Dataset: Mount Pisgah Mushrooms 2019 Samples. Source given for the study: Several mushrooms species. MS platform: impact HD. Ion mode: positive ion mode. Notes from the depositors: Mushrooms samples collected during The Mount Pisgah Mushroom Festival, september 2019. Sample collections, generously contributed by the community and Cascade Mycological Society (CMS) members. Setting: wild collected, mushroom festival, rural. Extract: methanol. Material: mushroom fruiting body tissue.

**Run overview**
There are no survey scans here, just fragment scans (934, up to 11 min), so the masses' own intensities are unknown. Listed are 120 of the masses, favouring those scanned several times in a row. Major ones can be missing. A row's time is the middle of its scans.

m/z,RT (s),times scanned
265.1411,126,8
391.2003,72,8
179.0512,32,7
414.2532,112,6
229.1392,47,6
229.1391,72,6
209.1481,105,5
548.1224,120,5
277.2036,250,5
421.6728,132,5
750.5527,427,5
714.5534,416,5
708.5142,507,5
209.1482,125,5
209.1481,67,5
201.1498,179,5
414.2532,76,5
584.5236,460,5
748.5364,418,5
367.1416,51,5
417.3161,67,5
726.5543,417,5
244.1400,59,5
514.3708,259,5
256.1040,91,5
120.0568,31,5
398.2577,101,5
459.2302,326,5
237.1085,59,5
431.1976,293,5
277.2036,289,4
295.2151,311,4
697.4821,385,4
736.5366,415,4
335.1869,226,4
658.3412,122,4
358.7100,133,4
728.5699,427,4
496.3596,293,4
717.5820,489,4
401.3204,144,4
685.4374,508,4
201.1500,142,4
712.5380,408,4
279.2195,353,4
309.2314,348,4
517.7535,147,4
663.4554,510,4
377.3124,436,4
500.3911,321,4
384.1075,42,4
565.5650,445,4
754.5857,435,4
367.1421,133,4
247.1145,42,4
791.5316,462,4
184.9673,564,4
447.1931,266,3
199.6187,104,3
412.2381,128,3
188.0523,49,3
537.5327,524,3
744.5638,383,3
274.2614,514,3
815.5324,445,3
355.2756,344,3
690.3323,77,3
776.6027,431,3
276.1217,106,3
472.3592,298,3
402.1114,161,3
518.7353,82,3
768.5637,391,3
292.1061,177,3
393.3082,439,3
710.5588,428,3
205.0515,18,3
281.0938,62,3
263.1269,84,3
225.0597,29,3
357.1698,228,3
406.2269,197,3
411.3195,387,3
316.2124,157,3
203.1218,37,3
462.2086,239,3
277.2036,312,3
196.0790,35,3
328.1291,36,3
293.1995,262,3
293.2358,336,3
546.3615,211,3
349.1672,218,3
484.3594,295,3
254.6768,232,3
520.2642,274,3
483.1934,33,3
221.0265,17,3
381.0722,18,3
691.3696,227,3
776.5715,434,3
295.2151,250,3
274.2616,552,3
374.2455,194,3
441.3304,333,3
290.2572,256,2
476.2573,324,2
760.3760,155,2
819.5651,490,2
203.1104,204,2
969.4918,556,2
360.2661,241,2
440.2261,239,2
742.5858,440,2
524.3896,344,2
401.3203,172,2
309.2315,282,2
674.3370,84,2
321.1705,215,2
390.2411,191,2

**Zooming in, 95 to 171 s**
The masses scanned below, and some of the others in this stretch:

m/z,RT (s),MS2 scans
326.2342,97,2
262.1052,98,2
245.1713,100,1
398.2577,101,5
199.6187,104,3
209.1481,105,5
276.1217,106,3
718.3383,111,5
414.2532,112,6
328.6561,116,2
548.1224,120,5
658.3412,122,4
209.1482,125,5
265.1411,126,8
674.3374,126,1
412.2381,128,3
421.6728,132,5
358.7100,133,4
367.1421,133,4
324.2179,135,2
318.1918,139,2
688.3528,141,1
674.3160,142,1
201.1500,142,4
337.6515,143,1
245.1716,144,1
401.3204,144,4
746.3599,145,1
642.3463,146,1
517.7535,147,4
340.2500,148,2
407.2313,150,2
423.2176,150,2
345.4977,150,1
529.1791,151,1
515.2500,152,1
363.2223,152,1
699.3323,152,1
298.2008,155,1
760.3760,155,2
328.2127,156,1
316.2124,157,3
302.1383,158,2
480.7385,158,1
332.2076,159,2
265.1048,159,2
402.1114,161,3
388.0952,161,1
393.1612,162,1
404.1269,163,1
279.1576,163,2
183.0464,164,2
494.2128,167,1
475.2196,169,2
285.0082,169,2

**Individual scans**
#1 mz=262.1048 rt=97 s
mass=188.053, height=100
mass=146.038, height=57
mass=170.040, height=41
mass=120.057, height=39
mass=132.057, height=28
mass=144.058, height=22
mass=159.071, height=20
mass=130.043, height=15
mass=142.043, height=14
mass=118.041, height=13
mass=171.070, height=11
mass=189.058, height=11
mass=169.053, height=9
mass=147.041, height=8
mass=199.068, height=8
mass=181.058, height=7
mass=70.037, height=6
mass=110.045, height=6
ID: Ion formula probably C10H12N7O2+. This scan alone may not settle the call. Much of the strong signal is not assigned to this ion.

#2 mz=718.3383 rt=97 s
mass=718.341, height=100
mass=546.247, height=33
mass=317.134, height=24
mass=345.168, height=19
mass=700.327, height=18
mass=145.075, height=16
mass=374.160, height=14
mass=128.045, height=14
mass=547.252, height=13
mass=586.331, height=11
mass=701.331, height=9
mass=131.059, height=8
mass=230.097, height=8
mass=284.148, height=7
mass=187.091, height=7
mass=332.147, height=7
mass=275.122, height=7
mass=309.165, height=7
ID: Precursor loses H2O to 700.327. Fragments with one fitting formula: 145.075 C9H9N2+.

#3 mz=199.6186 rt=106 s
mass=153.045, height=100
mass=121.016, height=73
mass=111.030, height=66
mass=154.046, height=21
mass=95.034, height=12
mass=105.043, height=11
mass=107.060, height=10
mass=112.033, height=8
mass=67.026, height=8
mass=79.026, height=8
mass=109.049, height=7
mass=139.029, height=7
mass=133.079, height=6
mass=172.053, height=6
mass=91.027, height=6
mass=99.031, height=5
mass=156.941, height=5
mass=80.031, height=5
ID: Unknown.

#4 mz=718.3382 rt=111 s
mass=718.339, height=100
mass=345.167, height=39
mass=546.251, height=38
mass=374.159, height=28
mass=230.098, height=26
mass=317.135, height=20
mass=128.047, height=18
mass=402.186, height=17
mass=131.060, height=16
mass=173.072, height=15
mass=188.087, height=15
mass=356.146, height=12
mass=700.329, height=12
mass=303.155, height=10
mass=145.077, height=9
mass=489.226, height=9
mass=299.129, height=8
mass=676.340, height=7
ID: Candidate ion formulas, none certain: C37H45FN7O7+, score 0.50; C34H46F2N7O8+, score 0.50. Fragments with one fitting formula: 131.060 C8H7N2+.

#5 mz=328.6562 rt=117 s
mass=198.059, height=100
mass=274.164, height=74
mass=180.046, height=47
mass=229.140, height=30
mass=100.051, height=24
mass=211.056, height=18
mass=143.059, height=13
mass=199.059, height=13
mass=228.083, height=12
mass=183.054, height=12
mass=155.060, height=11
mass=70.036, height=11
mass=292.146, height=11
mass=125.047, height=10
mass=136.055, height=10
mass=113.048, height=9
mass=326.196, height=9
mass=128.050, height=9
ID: Fragments with one fitting formula: 128.050 C9H6N+.

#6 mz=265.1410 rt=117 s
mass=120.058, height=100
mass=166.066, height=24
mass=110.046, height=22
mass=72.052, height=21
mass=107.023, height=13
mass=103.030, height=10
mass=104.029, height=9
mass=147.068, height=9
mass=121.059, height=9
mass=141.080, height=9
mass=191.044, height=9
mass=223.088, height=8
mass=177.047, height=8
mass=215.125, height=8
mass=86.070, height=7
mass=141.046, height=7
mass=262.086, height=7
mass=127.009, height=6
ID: Unknown.

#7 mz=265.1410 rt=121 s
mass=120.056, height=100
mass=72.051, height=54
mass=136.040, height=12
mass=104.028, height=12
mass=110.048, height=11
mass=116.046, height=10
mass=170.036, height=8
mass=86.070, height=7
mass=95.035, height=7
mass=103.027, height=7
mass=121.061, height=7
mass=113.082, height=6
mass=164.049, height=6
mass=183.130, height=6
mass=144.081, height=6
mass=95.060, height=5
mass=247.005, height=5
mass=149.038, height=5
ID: Fragments with one fitting formula: 144.081 C10H10N+, 95.060 C5H7N2+, 95.035 C3H3N4+.

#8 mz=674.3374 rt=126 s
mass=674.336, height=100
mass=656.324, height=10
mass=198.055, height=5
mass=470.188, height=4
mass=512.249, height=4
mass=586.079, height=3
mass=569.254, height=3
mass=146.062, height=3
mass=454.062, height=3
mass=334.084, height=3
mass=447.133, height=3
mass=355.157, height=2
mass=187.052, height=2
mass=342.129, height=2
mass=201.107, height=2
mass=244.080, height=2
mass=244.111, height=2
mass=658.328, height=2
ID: Ion C37H45FN5O6+; neutral C37H44FN5O6, RDBE 18; structure open.
Fragment ions:
146.062 C6H9FNO2+
187.052 C7H8FN2O3+
198.055 C12H8NO2+
201.107 C14H14F+
244.080 C8H12N4O5+•
244.111 C18H14N+
334.084 C15H13FN3O5+
470.188 C28H25FN3O3+
569.254 C33H34FN4O4+
656.324 C37H43FN5O5+ (H2O lost)
674.336 precursor

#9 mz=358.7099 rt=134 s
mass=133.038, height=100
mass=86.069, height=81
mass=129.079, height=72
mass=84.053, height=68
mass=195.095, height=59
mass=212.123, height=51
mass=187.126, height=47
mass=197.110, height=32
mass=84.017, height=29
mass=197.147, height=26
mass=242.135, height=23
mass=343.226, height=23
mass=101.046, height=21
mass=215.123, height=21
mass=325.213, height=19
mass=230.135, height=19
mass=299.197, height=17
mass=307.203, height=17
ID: Unassigned.

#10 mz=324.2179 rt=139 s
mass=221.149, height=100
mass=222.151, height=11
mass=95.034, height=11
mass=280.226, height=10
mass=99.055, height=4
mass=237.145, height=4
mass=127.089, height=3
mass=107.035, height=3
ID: Ion formula probably C18H30NO4+. This scan alone may not settle the call. Much of the strong signal is not assigned to this ion.

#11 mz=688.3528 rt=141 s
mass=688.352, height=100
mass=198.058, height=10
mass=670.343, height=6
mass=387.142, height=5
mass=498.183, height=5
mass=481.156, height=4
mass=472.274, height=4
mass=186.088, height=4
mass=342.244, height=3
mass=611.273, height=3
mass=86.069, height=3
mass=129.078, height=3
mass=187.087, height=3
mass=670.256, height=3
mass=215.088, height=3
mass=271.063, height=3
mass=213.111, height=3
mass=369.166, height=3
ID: Ion C36H44F2N9O3+; neutral C36H43F2N9O3, RDBE 19; structure open.
Fragment ions:
129.078 C4H9N4O+
186.088 C7H12N3O3+
198.058 C7H6F2N5+
387.142 C23H17F2N4+
481.156 C22H19F2N8O3+
670.343 C36H42F2N9O2+ (H2O lost)
688.352 precursor

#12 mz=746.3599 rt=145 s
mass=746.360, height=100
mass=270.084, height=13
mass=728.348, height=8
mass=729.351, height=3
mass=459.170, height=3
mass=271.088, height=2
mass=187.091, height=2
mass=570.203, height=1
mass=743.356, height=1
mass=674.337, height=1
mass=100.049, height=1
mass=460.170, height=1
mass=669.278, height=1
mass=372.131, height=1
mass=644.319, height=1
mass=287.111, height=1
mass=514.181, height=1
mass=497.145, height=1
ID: Candidate ion formulas, none certain: C44H52F3NO4P+, score 0.50. Precursor loses H2O to 728.348.

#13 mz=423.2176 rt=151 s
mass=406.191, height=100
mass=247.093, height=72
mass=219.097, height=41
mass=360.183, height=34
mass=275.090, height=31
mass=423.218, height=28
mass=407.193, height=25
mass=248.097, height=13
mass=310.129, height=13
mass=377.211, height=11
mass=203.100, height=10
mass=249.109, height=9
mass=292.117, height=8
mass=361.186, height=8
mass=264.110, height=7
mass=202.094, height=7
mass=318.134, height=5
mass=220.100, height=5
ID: Precursor loses NH3 to 406.191, CH2O2 to 377.211.

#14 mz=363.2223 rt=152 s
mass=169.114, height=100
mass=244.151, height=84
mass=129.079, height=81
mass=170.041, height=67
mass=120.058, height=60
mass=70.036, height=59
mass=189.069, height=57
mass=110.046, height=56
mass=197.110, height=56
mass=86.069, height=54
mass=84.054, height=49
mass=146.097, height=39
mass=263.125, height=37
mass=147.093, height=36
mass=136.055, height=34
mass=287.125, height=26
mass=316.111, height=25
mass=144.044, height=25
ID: Fragments with one fitting formula: 146.097 C10H12N+.

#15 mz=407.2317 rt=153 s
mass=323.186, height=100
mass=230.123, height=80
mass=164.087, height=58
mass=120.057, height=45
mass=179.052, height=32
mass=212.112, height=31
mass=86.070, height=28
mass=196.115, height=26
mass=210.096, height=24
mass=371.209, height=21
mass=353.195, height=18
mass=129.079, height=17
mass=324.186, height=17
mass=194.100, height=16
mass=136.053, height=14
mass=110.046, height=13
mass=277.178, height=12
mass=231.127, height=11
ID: Precursor loses 2 H2O to 371.209.

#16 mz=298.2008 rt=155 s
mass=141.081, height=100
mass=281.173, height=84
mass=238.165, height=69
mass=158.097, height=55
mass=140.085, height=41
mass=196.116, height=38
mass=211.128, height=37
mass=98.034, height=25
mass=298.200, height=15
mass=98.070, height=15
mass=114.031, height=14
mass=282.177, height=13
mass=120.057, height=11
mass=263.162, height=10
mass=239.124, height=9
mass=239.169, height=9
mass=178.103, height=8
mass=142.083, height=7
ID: Ion formula probably C16H28NO4+. This ion alone may not settle the call. Much of the strong signal is not assigned to this ion.

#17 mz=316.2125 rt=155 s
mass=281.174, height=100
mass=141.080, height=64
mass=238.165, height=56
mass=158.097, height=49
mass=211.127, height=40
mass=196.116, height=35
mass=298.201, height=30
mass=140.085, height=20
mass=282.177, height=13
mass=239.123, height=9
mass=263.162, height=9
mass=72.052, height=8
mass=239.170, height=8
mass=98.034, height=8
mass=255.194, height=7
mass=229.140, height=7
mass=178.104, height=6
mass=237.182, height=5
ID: Ion formula probably C16H30NO5+.
Fragment ions:
158.097 C11H12N+
238.165 C10H24NO5+ (C6H6 lost)
281.174 C16H25O4+ (H2O + NH3 lost)
298.201 C16H28NO4+ (H2O lost)

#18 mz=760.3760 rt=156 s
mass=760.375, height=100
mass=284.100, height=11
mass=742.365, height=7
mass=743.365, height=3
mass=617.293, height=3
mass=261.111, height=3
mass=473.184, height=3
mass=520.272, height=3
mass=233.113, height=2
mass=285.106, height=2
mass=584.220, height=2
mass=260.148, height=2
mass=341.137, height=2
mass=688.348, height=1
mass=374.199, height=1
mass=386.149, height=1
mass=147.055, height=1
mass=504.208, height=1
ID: Precursor loses H2O to 742.365.

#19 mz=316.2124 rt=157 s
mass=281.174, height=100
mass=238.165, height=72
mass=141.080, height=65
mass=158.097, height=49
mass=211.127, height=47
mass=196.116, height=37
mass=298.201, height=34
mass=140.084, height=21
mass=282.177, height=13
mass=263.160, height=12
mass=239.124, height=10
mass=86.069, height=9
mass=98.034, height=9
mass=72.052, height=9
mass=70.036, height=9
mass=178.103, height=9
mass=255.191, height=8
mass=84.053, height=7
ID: Ion formula probably C16H30NO5+.
Fragment ions:
158.097 C11H12N+
238.165 C10H24NO5+ (C6H6 lost)
281.174 C16H25O4+ (H2O + NH3 lost)
298.201 C16H28NO4+ (H2O lost)

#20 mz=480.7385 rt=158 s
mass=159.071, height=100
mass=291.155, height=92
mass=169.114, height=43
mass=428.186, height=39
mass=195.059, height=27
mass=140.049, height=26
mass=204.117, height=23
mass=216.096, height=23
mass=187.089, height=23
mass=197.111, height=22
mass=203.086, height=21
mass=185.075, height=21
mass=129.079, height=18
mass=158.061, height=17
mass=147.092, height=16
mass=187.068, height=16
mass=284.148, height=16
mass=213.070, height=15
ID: Fragments with one fitting formula: 147.092 C9H11N2+.

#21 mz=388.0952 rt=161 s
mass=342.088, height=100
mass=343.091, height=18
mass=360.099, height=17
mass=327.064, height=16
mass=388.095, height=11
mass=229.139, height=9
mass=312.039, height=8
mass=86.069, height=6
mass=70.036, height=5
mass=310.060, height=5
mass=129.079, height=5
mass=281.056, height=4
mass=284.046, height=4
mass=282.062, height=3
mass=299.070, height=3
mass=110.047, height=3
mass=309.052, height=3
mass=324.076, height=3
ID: Candidate ion formulas, none certain: C16H17F3N3O3S+, score 0.74. The first would be C16H16F3N3O3S as [M+H]+. Under C16H17F3N3O3S+: assigned ions: 360.099 C15H17F3N3O2S+, 342.088 C15H15F3N3OS+, 284.046 C12H9F3N3S+. Precursor loses CO to 360.099, CH2O2 to 342.088.

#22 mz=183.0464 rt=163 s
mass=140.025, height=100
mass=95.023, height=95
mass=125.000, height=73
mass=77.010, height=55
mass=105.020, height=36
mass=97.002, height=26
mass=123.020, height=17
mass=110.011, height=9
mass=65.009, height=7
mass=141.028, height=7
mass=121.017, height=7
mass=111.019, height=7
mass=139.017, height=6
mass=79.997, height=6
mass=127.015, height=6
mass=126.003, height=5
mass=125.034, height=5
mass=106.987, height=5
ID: Not annotated.

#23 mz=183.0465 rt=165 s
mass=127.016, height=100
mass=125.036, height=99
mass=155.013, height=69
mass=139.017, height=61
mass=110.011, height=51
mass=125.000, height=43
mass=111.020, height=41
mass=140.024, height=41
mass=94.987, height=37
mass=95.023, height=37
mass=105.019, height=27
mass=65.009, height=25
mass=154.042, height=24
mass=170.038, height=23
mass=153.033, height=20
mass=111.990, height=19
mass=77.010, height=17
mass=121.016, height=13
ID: Unknown.

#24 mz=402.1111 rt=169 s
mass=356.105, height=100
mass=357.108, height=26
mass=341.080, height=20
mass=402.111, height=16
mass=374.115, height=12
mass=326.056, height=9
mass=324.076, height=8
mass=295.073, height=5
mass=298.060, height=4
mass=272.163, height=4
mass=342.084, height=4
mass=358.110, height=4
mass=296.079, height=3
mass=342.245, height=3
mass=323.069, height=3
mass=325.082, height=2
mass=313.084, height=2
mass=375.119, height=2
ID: Precursor ion composition C19H17FN3O6+; no structure assigned.
Fragment ions:
324.076 C17H11FN3O3+ (C2H6O3 lost)
326.056 C16H9FN3O4+ (C3H8O2 lost)
356.105 C18H15FN3O4+ (CH2O2 lost)
374.115 C18H17FN3O5+ (CO lost)
402.111 precursor

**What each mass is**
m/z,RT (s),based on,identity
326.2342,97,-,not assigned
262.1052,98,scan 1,tentatively C10H12N7O2+ (the spectrum may be mixed)
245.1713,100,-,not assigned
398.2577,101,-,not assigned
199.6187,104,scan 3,not assigned
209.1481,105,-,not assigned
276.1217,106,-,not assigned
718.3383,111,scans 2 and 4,not assigned
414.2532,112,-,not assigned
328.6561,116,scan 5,not assigned
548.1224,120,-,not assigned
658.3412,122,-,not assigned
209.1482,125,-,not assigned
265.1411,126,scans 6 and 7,not assigned
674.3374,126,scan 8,C37H45FN5O6+
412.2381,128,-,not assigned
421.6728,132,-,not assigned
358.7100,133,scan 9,not assigned
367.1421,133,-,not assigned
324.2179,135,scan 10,tentatively C18H30NO4+ (the spectrum may be mixed)
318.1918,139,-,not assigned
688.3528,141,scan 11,C36H44F2N9O3+
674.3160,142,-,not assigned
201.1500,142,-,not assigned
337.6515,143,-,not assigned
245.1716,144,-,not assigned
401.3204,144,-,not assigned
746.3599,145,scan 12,not assigned
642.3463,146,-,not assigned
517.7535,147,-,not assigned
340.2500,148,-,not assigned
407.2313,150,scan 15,not assigned
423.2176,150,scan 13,not assigned
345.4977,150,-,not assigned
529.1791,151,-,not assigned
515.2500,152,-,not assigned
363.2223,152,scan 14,not assigned
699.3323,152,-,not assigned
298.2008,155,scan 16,tentatively C16H28NO4+ (the spectrum may be mixed)
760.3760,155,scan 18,not assigned
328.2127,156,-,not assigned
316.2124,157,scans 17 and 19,tentatively C16H30NO5+
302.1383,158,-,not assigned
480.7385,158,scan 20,not assigned
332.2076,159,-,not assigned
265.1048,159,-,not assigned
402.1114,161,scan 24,C19H17FN3O6+
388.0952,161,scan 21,not assigned
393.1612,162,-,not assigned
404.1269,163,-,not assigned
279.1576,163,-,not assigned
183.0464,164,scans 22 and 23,not assigned
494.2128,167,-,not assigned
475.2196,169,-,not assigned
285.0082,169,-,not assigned